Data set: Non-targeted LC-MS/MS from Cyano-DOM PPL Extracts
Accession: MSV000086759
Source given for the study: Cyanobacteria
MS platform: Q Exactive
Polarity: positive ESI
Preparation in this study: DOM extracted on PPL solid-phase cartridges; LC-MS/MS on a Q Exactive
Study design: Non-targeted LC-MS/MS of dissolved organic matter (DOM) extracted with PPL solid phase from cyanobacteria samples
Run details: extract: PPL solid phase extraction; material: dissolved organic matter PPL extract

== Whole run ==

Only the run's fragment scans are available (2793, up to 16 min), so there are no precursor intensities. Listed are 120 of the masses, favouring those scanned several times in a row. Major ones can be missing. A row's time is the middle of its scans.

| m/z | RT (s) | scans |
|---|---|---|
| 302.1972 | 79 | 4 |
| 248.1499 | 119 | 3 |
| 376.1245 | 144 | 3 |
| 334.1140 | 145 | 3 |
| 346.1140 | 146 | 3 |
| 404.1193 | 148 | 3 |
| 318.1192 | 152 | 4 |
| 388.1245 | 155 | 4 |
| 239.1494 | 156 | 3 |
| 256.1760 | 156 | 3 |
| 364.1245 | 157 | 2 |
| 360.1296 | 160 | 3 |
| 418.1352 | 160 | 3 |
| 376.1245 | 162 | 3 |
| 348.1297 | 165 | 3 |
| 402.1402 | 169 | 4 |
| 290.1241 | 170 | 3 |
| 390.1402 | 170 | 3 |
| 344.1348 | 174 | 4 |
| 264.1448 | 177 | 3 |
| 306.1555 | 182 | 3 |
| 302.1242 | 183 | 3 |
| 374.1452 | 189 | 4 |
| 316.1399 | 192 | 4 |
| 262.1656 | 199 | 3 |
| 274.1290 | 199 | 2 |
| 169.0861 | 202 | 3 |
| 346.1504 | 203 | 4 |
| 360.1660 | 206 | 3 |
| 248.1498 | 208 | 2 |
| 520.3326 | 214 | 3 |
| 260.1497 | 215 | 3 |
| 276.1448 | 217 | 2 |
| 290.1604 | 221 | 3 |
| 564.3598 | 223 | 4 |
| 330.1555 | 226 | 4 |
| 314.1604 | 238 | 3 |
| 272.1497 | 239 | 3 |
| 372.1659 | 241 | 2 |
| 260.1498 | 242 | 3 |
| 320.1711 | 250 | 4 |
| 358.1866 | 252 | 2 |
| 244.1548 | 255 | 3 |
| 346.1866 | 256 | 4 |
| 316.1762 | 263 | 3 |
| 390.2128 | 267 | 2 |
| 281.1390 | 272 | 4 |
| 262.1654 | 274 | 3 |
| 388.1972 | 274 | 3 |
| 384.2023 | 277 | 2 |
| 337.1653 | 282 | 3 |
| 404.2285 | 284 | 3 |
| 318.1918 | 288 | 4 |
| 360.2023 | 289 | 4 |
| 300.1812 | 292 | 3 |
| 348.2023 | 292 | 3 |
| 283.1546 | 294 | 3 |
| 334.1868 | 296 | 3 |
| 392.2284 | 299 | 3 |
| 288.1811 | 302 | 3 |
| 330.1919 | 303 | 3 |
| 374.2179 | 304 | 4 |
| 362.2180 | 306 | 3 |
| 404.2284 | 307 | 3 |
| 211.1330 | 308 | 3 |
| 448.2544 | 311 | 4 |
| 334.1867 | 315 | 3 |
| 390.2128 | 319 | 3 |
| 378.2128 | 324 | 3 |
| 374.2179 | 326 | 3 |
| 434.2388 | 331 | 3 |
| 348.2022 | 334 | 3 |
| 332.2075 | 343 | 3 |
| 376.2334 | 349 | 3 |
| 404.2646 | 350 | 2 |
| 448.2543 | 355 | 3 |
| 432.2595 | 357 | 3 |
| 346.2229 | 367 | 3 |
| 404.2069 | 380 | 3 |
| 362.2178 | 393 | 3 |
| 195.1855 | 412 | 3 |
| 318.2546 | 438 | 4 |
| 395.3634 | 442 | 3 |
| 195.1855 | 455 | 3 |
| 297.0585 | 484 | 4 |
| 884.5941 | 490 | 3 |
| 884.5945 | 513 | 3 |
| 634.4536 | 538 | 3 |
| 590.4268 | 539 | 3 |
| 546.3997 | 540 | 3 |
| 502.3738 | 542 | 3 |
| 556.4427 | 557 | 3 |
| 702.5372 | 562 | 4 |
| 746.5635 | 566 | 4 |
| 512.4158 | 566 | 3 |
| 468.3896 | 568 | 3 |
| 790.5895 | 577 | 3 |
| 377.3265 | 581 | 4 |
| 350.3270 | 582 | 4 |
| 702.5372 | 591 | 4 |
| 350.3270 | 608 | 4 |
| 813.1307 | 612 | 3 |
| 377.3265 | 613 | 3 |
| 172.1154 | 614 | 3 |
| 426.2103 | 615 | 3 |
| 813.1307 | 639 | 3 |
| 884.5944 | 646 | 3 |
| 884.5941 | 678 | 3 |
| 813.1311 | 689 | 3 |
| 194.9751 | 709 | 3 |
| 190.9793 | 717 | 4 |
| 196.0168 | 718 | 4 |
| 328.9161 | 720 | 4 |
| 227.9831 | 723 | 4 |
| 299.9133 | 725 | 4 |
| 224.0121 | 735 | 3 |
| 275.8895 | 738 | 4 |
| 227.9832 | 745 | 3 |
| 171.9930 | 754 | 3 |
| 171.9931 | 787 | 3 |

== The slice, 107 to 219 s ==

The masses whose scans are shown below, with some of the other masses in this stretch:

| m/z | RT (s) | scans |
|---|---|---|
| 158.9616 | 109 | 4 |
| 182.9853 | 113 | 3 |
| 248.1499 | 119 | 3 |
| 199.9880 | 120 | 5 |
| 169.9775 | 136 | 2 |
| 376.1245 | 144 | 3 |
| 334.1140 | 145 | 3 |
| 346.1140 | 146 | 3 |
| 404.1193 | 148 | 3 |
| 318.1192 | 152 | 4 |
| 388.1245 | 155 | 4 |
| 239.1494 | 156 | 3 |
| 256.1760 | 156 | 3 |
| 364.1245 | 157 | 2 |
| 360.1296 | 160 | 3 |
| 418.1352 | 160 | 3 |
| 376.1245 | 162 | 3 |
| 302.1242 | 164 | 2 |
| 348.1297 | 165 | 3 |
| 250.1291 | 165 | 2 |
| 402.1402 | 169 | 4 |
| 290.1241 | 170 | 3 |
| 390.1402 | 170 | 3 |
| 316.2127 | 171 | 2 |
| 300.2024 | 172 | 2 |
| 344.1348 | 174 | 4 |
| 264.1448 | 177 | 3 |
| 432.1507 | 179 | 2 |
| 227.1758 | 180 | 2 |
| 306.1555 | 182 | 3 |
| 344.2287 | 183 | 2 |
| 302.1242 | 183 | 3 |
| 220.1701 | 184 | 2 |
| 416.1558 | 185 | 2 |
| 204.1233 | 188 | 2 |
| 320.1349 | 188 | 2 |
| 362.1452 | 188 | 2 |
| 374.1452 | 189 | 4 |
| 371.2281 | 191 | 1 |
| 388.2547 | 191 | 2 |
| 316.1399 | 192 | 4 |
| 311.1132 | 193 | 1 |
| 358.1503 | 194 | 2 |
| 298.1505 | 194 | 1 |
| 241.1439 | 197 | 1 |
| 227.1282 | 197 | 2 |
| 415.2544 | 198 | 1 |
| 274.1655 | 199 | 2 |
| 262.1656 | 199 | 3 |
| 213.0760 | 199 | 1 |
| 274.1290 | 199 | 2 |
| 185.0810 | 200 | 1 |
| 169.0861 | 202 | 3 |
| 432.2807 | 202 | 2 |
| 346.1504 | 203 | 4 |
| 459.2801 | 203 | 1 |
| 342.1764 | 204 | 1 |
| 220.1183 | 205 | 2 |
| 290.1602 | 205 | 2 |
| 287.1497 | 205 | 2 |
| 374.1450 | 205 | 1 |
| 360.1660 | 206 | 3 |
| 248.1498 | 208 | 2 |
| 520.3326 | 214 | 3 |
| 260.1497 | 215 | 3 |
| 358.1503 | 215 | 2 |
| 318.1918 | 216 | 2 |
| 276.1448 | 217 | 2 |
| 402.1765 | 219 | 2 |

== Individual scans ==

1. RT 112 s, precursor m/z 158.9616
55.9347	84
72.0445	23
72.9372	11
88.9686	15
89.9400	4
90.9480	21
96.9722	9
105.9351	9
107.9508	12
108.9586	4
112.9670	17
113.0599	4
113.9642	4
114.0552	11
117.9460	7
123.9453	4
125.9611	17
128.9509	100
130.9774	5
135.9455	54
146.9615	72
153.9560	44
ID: Likely salt cluster ion. (p = 0.80)

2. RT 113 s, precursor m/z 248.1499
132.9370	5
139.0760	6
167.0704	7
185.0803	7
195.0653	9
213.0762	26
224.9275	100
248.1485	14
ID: Ion formula probably C11H22NO5+. A better scan would help confirm this. Some main peaks are unassigned, so the spectrum may be mixed.

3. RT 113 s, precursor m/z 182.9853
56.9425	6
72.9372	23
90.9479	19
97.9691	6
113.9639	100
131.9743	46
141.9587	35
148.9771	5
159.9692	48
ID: Likely inorganic or metal-containing ion. (p = 0.80)

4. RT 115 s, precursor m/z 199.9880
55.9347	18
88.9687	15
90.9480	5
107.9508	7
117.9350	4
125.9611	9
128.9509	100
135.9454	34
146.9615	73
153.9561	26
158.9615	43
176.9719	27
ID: Likely inorganic or metal-containing ion. (p = 0.80)

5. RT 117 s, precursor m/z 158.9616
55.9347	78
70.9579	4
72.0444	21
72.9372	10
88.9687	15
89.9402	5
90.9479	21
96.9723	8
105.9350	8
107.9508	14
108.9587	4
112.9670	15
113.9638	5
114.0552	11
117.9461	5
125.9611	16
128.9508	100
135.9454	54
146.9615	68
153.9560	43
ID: Likely salt cluster ion. (p = 0.80)

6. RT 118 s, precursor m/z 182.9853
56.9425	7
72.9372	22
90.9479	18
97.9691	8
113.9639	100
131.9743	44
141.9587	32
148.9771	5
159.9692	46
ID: Likely inorganic or metal-containing ion. (p = 0.80)

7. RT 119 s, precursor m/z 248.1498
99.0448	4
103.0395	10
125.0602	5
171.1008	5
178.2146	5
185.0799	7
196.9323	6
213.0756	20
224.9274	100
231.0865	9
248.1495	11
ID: Ion formula probably C11H22NO5+. A better scan would help confirm this. Some main peaks are unassigned, so the spectrum may be mixed.

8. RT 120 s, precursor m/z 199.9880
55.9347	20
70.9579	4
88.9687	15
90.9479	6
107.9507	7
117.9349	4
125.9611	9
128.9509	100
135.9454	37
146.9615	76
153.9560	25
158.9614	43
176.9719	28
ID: Likely inorganic or metal-containing ion. (p = 0.80)

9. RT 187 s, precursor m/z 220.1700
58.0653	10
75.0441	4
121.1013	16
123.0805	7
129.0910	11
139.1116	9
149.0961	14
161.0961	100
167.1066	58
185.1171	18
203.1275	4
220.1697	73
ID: Ion formula probably C14H22NO+. (p = 0.73).
Peak assignments: 58.0653: C3H8N+ | 121.1013: C9H13+ loss of C5H9NO | 123.0805: C8H11O+ loss of C6H11N | 139.1116: C9H15O+ loss of C5H7N | 149.0961: C10H13O+ loss of C4H9N | 161.0961: C11H13O+ loss of C3H9N | 220.1697: C14H22NO+ precursor

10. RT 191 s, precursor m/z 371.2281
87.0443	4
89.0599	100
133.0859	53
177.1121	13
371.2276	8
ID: Octaethylene glycol, OCCOCCOCCOCCOCCOCCOCCOCCO; C16H34O9, [M+H]+. No standard was run. (p = 0.92). Likely class: Organooxygen compounds.
Candidates for C16H34O9 [M+H]+, with the chance of each: Octaethylene glycol, OCCOCCOCCOCCOCCOCCOCCOCCO, p=92% | not listed, p=8%
Peak assignments: 87.0443: C4H7O2+ | 89.0599: C4H9O2+ (piece *CCOCCO) | 133.0859: C6H13O3+ (piece *CCOCCOCCO) | 177.1121: C8H17O4+ (piece *CCOCCOCCOCCO) | 371.2276: C16H35O9+ precursor

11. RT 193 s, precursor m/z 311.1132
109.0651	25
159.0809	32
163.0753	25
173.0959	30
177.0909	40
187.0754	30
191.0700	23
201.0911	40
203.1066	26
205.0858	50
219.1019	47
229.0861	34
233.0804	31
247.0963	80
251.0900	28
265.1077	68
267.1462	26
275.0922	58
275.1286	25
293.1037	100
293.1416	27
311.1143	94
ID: Ion C15H19O7+, likely [M+H]+ of C15H18O7; structure open. (p = 0.76).
Peak assignments: 109.0651: C7H9O+ | 159.0809: C11H11O+ | 163.0753: C10H11O2+ | 173.0959: C12H13O+ | 177.0909: C11H13O2+ | 187.0754: C12H11O2+ | 191.0700: C11H11O3+ | 201.0911: C13H13O2+ | 203.1066: C13H15O2+ | 205.0858: C12H13O3+ | 219.1019: C13H15O3+ loss of C2H4O4 | 229.0861: C14H13O3+ | 233.0804: C13H13O4+ loss of C2H6O3 | 247.0963: C14H15O4+ loss of CH2O2 + H2O | 251.0900: C13H15O5+ loss of C2H4O2 | 265.1077: C14H17O5+ loss of CH2O2 | 275.0922: C15H15O5+ loss of 2 H2O | 293.1037: C15H17O6+ loss of H2O | 311.1143: C15H19O7+ precursor

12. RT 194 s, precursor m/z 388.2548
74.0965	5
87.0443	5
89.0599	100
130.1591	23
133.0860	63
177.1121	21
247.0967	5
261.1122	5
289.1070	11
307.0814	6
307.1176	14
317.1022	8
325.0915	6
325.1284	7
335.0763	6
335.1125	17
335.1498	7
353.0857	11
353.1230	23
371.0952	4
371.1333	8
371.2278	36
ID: Comes out with scan 10, and the two masses fit one molecule, C16H34O9, as [M+H]+ there and [M+NH4]+ here. So this ion is probably C16H38NO9+.
Peak assignments: 87.0443: C4H7O2+ | 89.0599: C4H9O2+ | 133.0860: C6H13O3+ | 177.1121: C8H17O4+ | 371.2278: C16H35O9+ loss of NH3

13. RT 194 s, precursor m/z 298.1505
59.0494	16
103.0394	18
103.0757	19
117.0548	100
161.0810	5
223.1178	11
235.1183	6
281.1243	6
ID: [M+NH4]+ of C11H20O8; best candidate, uncertain: COC(=O)COCCOCCOCCOCC(=O)O. (p = 0.56). Likely class: Carboxylic acids and derivatives.
Candidates for C11H20O8 [M+NH4]+, with the chance of each: COC(=O)COCCOCCOCCOCC(=O)O, p=56% | not listed, p=44%
Peak assignments: 59.0494: C3H7O+ | 103.0394: C4H7O3+ | 103.0757: C5H11O2+ | 117.0548: C5H9O3+ | 161.0810: C7H13O4+ | 223.1178: C9H19O6+ loss of C2H5NO2 | 235.1183: C10H19O6+ loss of CH5NO2 | 281.1243: C11H21O8+ loss of NH3

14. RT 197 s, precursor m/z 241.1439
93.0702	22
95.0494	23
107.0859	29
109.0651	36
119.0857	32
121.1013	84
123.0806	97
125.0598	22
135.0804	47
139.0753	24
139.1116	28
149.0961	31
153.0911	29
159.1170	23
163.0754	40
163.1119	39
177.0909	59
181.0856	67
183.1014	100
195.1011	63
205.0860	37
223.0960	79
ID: Ion C13H21O4+, likely [M+H]+ of C13H20O4; structure open. (p = 0.90).
Peak assignments: 93.0702: C7H9+ | 95.0494: C6H7O+ | 107.0859: C8H11+ | 109.0651: C7H9O+ | 119.0857: C9H11+ | 121.1013: C9H13+ | 123.0806: C8H11O+ | 125.0598: C7H9O2+ | 135.0804: C9H11O+ | 139.0753: C8H11O2+ | 139.1116: C9H15O+ | 149.0961: C10H13O+ loss of C3H8O3 | 153.0911: C9H13O2+ loss of C4H8O2 | 159.1170: C12H15+ | 163.0754: C10H11O2+ | 163.1119: C11H15O+ loss of C2H6O3 | 177.0909: C11H13O2+ | 181.0856: C10H13O3+ loss of C3H8O | 183.1014: C10H15O3+ loss of C3H6O | 195.1011: C11H15O3+ loss of C2H6O

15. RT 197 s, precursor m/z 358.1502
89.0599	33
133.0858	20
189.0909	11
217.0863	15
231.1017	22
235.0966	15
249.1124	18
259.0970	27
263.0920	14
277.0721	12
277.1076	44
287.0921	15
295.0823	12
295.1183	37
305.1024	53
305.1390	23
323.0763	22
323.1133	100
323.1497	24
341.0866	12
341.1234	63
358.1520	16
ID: Ion C16H24NO8+, likely [M+NH4]+ of C16H20O8; structure open. (p = 0.98).
Peak assignments: 89.0599: C4H9O2+ | 133.0858: C6H13O3+ | 189.0909: C12H13O2+ | 217.0863: C13H13O3+ | 231.1017: C14H15O3+ | 235.0966: C13H15O4+ | 249.1124: C14H17O4+ | 259.0970: C15H15O4+ | 263.0920: C14H15O5+ | 277.0721: C14H13O6+ | 277.1076: C15H17O5+ | 287.0921: C16H15O5+ | 295.0823: C14H15O7+ | 295.1183: C15H19O6+ loss of CH5NO2 | 305.1024: C16H17O6+ loss of 2 H2O + NH3 | 323.1133: C16H19O7+ loss of H2O + NH3 | 341.1234: C16H21O8+ loss of NH3 | 358.1520: C16H24NO8+ precursor

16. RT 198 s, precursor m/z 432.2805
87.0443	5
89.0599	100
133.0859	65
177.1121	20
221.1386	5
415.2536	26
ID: Likely Nonaethylene glycol, OCCOCCOCCOCCOCCOCCOCCOCCOCCO (C18H38O10, [M+NH4]+). (p = 0.88). Likely class: Organooxygen compounds.
Candidates for C18H38O10 [M+NH4]+, with the chance of each: Nonaethylene glycol, OCCOCCOCCOCCOCCOCCOCCOCCOCCO, p=88% | not listed, p=12%
Peak assignments: 87.0443: C4H7O2+ | 89.0599: C4H9O2+ (piece *CCOCCO) | 133.0859: C6H13O3+ (piece *CCOCCOCCO) | 177.1121: C8H17O4+ (piece *CCOCCOCCOCCO) | 221.1386: C10H21O5+ (piece *CCOCCOCCOCCOCCO) | 415.2536: C18H39O10+ loss of NH3

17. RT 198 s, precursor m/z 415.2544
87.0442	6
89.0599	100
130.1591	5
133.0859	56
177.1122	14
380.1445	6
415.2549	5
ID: Comes out with scan 16, and together they fit one molecule, C18H38O10, as [M+NH4]+ there and [M+H]+ here. Likely Nonaethylene glycol, OCCOCCOCCOCCOCCOCCOCCOCCOCCO (C18H38O10, [M+H]+). (p = 0.88). Likely class: Organooxygen compounds.
Candidates for C18H38O10 [M+H]+, with the chance of each: Nonaethylene glycol, OCCOCCOCCOCCOCCOCCOCCOCCOCCO, p=88% | not listed, p=12%
Peak assignments: 87.0442: C4H7O2+ | 89.0599: C4H9O2+ (piece *CCOCCO) | 133.0859: C6H13O3+ (piece *CCOCCOCCO) | 177.1122: C8H17O4+ (piece *CCOCCOCCOCCO) | 415.2549: C18H39O10+ precursor

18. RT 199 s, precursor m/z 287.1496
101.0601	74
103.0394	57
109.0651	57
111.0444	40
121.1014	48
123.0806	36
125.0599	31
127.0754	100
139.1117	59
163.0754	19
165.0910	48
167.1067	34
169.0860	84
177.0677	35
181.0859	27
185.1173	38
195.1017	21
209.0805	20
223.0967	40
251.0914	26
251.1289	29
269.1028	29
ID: Ion C14H23O6+, likely [M+H]+ of C14H22O6; structure open. (p = 0.87).
Peak assignments: 101.0601: C5H9O2+ | 103.0394: C4H7O3+ | 109.0651: C7H9O+ | 111.0444: C6H7O2+ | 121.1014: C9H13+ | 123.0806: C8H11O+ | 125.0599: C7H9O2+ | 127.0754: C7H11O2+ | 139.1117: C9H15O+ | 165.0910: C10H13O2+ | 167.1067: C10H15O2+ | 169.0860: C9H13O3+ | 181.0859: C10H13O3+ | 185.1173: C10H17O3+ | 195.1017: C11H15O3+ loss of C3H8O3 | 209.0805: C11H13O4+ | 223.0967: C12H15O4+ | 251.1289: C14H19O4+ loss of 2 H2O

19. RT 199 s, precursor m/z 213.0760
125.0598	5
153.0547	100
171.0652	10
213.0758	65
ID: Ion C10H13O5+, likely [M+H]+ of C10H12O5; structure open. (p = 0.96).
Candidates for C10H12O5 [M+H]+, with the chance of each: Asperlin, CC(=O)OC1C=CC(=O)OC1C1OC1C, p=36% | (5-oxo-4,10-dioxatricyclo[5.2.1.02,6]decan-8-yl) acetate, CC(=O)OC1CC2OC1C1C(=O)OCC21, p=4% | CC(=O)OC1CC2OC(=O)CC2C1C=O, p=3% | not listed, p=57%
Peak assignments: 125.0598: C7H9O2+ loss of C3H4O3 | 153.0547: C8H9O3+ loss of C2H4O2 | 171.0652: C8H11O4+ loss of C2H2O | 213.0758: C10H13O5+ precursor

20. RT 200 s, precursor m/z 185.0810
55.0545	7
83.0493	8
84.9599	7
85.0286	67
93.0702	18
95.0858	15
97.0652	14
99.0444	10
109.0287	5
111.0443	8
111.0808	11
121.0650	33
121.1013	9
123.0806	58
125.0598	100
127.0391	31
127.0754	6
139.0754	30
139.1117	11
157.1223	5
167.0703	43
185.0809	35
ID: Composition C9H13O4+; not identified further. (p = 0.98).
Peak assignments: 55.0545: C4H7+ | 83.0493: C5H7O+ | 85.0286: C4H5O2+ | 93.0702: C7H9+ loss of C2H4O4 | 95.0858: C7H11+ loss of C2H2O4 | 97.0652: C6H9O+ loss of C3H4O3 | 99.0444: C5H7O2+ loss of C4H6O2 | 109.0287: C6H5O2+ loss of C3H8O2 | 111.0443: C6H7O2+ loss of C3H6O2 | 111.0808: C7H11O+ loss of C2H2O3 | 121.0650: C8H9O+ loss of CH2O2 + H2O | 123.0806: C8H11O+ loss of CH2O3 | 125.0598: C7H9O2+ loss of C2H4O2 | 127.0391: C6H7O3+ loss of C3H6O | 127.0754: C7H11O2+ loss of C2H2O2 | 139.0754: C8H11O2+ loss of CH2O2 | 167.0703: C9H11O3+ loss of H2O | 185.0809: C9H13O4+ precursor

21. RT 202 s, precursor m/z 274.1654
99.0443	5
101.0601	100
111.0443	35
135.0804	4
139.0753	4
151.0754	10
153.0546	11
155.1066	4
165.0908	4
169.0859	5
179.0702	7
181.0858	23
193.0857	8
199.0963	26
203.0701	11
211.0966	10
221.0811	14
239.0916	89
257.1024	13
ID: Ion formula probably C13H24NO5+. (p = 0.62).
Peak assignments: 99.0443: C5H7O2+ | 101.0601: C5H9O2+ | 111.0443: C6H7O2+ | 135.0804: C9H11O+ | 139.0753: C8H11O2+ | 155.1066: C9H15O2+ | 165.0908: C10H13O2+ | 169.0859: C9H13O3+ | 179.0702: C10H11O3+ | 181.0858: C10H13O3+ | 193.0857: C11H13O3+ | 199.0963: C10H15O4+ loss of C3H9NO | 211.0966: C11H15O4+

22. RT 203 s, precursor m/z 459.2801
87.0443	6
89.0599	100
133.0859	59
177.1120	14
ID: decaethylene glycol, OCCOCCOCCOCCOCCOCCOCCOCCOCCOCCO; C20H42O11, [M+H]+. No standard was run. (p = 0.92). Likely class: Organooxygen compounds.
Candidates for C20H42O11 [M+H]+, with the chance of each: decaethylene glycol, OCCOCCOCCOCCOCCOCCOCCOCCOCCOCCO, p=92% | not listed, p=8%
Peak assignments: 87.0443: C4H7O2+ | 89.0599: C4H9O2+ (piece *CCOCCO) | 133.0859: C6H13O3+ (piece *CCOCCOCCO) | 177.1120: C8H17O4+ (piece *CCOCCOCCOCCO)

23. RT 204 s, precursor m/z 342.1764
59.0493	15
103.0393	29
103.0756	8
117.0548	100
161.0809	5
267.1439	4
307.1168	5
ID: [M+NH4]+ of C13H24O9; best candidate, uncertain: COC(=O)COCCOCCOCCOCCOCC(=O)O. (p = 0.59). Likely class: Carboxylic acids and derivatives.
Candidates for C13H24O9 [M+NH4]+, with the chance of each: COC(=O)COCCOCCOCCOCCOCC(=O)O, p=59% | not listed, p=41%
Peak assignments: 59.0493: C3H7O+ | 103.0393: C4H7O3+ | 103.0756: C5H11O2+ | 117.0548: C5H9O3+ | 161.0809: C7H13O4+ | 267.1439: C11H23O7+ loss of C2H5NO2

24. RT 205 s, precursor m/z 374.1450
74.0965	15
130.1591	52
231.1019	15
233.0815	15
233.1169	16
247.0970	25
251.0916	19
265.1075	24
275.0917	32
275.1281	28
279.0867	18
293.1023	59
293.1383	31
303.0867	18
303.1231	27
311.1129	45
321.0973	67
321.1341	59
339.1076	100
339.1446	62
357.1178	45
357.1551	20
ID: Composition C16H24NO9+; not identified further. (p = 1.00).
Peak assignments: 231.1019: C14H15O3+ | 233.0815: C13H13O4+ | 233.1169: C14H17O3+ | 247.0970: C14H15O4+ | 251.0916: C13H15O5+ | 265.1075: C14H17O5+ | 275.0917: C15H15O5+ | 279.0867: C14H15O6+ | 293.1023: C15H17O6+ | 303.0867: C16H15O6+ | 311.1129: C15H19O7+ loss of CH5NO2 | 321.0973: C16H17O7+ loss of 2 H2O + NH3 | 339.1076: C16H19O8+ loss of H2O + NH3 | 357.1178: C16H21O9+ loss of NH3

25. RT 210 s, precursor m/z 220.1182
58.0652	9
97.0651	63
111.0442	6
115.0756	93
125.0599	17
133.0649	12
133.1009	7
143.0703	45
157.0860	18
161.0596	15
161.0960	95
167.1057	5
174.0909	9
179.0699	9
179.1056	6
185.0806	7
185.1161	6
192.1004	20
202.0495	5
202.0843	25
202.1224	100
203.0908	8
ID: Ion formula probably C9H18NO5+. (p = 0.78).
Peak assignments: 58.0652: C3H8N+ | 97.0651: C6H9O+ | 111.0442: C6H7O2+ | 115.0756: C6H11O2+ | 125.0599: C7H9O2+ | 143.0703: C7H11O3+ loss of C2H7NO2 | 157.0860: C8H13O3+ loss of CH5NO2 | 185.0806: C9H13O4+ loss of H2O + NH3 | 203.0908: C9H15O5+ loss of NH3

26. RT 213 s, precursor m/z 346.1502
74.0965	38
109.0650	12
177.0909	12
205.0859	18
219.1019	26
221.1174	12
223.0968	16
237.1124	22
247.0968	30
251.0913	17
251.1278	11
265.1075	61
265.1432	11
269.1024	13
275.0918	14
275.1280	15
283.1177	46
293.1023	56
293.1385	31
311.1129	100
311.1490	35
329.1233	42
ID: Composition C15H24NO8+; not identified further. (p = 1.00).
Peak assignments: 109.0650: C7H9O+ | 177.0909: C11H13O2+ | 205.0859: C12H13O3+ | 219.1019: C13H15O3+ | 221.1174: C13H17O3+ | 223.0968: C12H15O4+ | 237.1124: C13H17O4+ | 247.0968: C14H15O4+ | 251.0913: C13H15O5+ | 251.1278: C14H19O4+ loss of CH5NO4 | 265.1075: C14H17O5+ | 269.1024: C13H17O6+ loss of C2H7NO2 | 275.0918: C15H15O5+ | 283.1177: C14H19O6+ loss of CH5NO2 | 293.1023: C15H17O6+ loss of 2 H2O + NH3 | 311.1129: C15H19O7+ loss of H2O + NH3 | 329.1233: C15H21O8+ loss of NH3

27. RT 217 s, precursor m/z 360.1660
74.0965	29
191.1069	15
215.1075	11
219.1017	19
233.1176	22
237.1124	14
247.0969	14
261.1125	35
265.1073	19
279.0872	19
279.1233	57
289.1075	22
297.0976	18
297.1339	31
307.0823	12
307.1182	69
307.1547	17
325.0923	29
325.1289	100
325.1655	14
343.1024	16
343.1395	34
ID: Composition C16H26NO8+; not identified further. (p = 1.00).
Peak assignments: 191.1069: C12H15O2+ | 215.1075: C14H15O2+ | 219.1017: C13H15O3+ | 233.1176: C14H17O3+ | 237.1124: C13H17O4+ | 247.0969: C14H15O4+ | 261.1125: C15H17O4+ | 265.1073: C14H17O5+ | 279.0872: C14H15O6+ | 279.1233: C15H19O5+ | 289.1075: C16H17O5+ | 297.0976: C14H17O7+ | 297.1339: C15H21O6+ loss of CH5NO2 | 307.1182: C16H19O6+ loss of 2 H2O + NH3 | 325.1289: C16H21O7+ loss of H2O + NH3 | 343.1395: C16H23O8+ loss of NH3

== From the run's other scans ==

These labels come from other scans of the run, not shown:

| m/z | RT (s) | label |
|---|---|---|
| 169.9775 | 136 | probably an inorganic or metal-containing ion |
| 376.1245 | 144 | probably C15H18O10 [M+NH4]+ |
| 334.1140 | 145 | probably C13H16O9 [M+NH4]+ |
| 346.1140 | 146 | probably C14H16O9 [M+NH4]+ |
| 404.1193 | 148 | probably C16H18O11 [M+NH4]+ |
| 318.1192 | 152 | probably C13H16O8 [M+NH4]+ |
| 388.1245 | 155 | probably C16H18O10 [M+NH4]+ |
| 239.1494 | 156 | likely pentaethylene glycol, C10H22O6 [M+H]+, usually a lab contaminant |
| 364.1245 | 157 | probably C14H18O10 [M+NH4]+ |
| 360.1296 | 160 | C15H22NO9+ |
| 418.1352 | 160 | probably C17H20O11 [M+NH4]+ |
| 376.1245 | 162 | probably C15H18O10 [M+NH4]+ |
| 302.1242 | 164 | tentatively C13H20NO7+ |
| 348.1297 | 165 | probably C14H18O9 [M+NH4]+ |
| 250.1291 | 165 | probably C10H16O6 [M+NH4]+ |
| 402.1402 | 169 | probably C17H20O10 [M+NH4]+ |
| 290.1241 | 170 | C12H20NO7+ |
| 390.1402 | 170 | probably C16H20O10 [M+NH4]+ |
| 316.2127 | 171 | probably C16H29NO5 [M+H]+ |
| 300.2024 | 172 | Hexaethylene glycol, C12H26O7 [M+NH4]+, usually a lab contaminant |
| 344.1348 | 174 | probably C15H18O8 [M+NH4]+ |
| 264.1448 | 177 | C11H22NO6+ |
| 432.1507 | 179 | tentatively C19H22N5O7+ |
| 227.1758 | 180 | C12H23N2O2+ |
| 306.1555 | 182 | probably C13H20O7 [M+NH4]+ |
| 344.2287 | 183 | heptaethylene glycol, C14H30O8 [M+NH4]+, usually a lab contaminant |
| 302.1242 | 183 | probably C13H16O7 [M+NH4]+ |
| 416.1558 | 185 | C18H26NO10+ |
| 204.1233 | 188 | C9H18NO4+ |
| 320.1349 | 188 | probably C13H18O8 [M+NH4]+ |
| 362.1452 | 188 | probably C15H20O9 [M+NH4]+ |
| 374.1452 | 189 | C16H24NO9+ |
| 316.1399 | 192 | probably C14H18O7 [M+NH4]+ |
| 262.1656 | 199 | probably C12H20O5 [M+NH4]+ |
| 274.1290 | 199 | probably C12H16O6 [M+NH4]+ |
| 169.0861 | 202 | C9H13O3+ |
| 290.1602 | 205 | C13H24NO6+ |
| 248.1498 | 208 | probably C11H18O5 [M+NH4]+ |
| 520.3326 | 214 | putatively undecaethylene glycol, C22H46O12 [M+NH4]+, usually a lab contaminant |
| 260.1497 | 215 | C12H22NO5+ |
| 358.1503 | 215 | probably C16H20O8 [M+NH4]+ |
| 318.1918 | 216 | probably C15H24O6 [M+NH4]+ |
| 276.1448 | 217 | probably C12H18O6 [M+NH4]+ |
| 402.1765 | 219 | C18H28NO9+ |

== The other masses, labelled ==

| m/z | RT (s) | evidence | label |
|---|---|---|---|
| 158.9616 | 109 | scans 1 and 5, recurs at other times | probably a salt cluster ion (perhaps background, or a peak's tail) |
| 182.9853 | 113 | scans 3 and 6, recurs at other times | probably an inorganic or metal-containing ion (perhaps background, or a peak's tail) |
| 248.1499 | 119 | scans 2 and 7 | tentatively C11H22NO5+ (the spectrum may be mixed) |
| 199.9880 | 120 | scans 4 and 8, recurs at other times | probably an inorganic or metal-containing ion (perhaps background, or a peak's tail) |
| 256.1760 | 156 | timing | probably [M+NH4]+ of the molecule that gives 239.1494 (likely pentaethylene glycol), usually a lab contaminant |
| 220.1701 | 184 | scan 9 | tentatively C14H22NO+ |
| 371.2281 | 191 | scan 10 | Octaethylene glycol, C16H34O9 [M+H]+, usually a lab contaminant |
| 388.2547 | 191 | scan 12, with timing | probably [M+NH4]+ of the molecule that gives 371.2281 (Octaethylene glycol), usually a lab contaminant |
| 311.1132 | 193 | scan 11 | probably C15H18O7 [M+H]+ |
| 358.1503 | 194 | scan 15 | probably C16H20O8 [M+NH4]+ |
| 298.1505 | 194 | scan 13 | tentatively COC(=O)COCCOCCOCCOCC(=O)O, C11H20O8 [M+NH4]+, usually a lab contaminant |
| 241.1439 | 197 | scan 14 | probably C13H20O4 [M+H]+ |
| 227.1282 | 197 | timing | probably [M+H-H2O]+ of the molecule that gives 262.1656 (C12H20O5) |
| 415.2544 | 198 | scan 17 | likely Nonaethylene glycol, C18H38O10 [M+H]+, usually a lab contaminant |
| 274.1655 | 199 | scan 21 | tentatively C13H24NO5+ |
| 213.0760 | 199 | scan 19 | probably C10H12O5 [M+H]+ |
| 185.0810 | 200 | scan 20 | C9H13O4+ |
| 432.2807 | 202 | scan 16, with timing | probably [M+NH4]+ of the molecule that gives 415.2544 (likely Nonaethylene glycol), usually a lab contaminant |
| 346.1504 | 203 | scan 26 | C15H24NO8+ |
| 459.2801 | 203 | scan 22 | decaethylene glycol, C20H42O11 [M+H]+, usually a lab contaminant |
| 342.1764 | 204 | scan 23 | tentatively COC(=O)COCCOCCOCCOCCOCC(=O)O, C13H24O9 [M+NH4]+, usually a lab contaminant |
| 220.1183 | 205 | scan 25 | tentatively C9H18NO5+ |
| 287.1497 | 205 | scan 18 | probably C14H22O6 [M+H]+ |
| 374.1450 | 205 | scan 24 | C16H24NO9+ |
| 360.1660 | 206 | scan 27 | C16H26NO8+ |

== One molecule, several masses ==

- At 156 s, 2 masses probably come from one molecule, likely pentaethylene glycol (C10H22O6), usually a lab contaminant: 239.1494 [M+H]+ and 256.1760 [M+NH4]+.
- At 191 s, 2 masses probably come from one molecule, Octaethylene glycol (C16H34O9), usually a lab contaminant: 371.2281 [M+H]+ and 388.2547 [M+NH4]+.
- At 198 s, 2 masses probably come from one molecule, likely Nonaethylene glycol (C18H38O10), usually a lab contaminant: 415.2544 [M+H]+ and 432.2807 [M+NH4]+.
- At 199 s, 2 masses probably come from one molecule, C12H20O5: 262.1656 [M+NH4]+ and 227.1282 [M+H-H2O]+.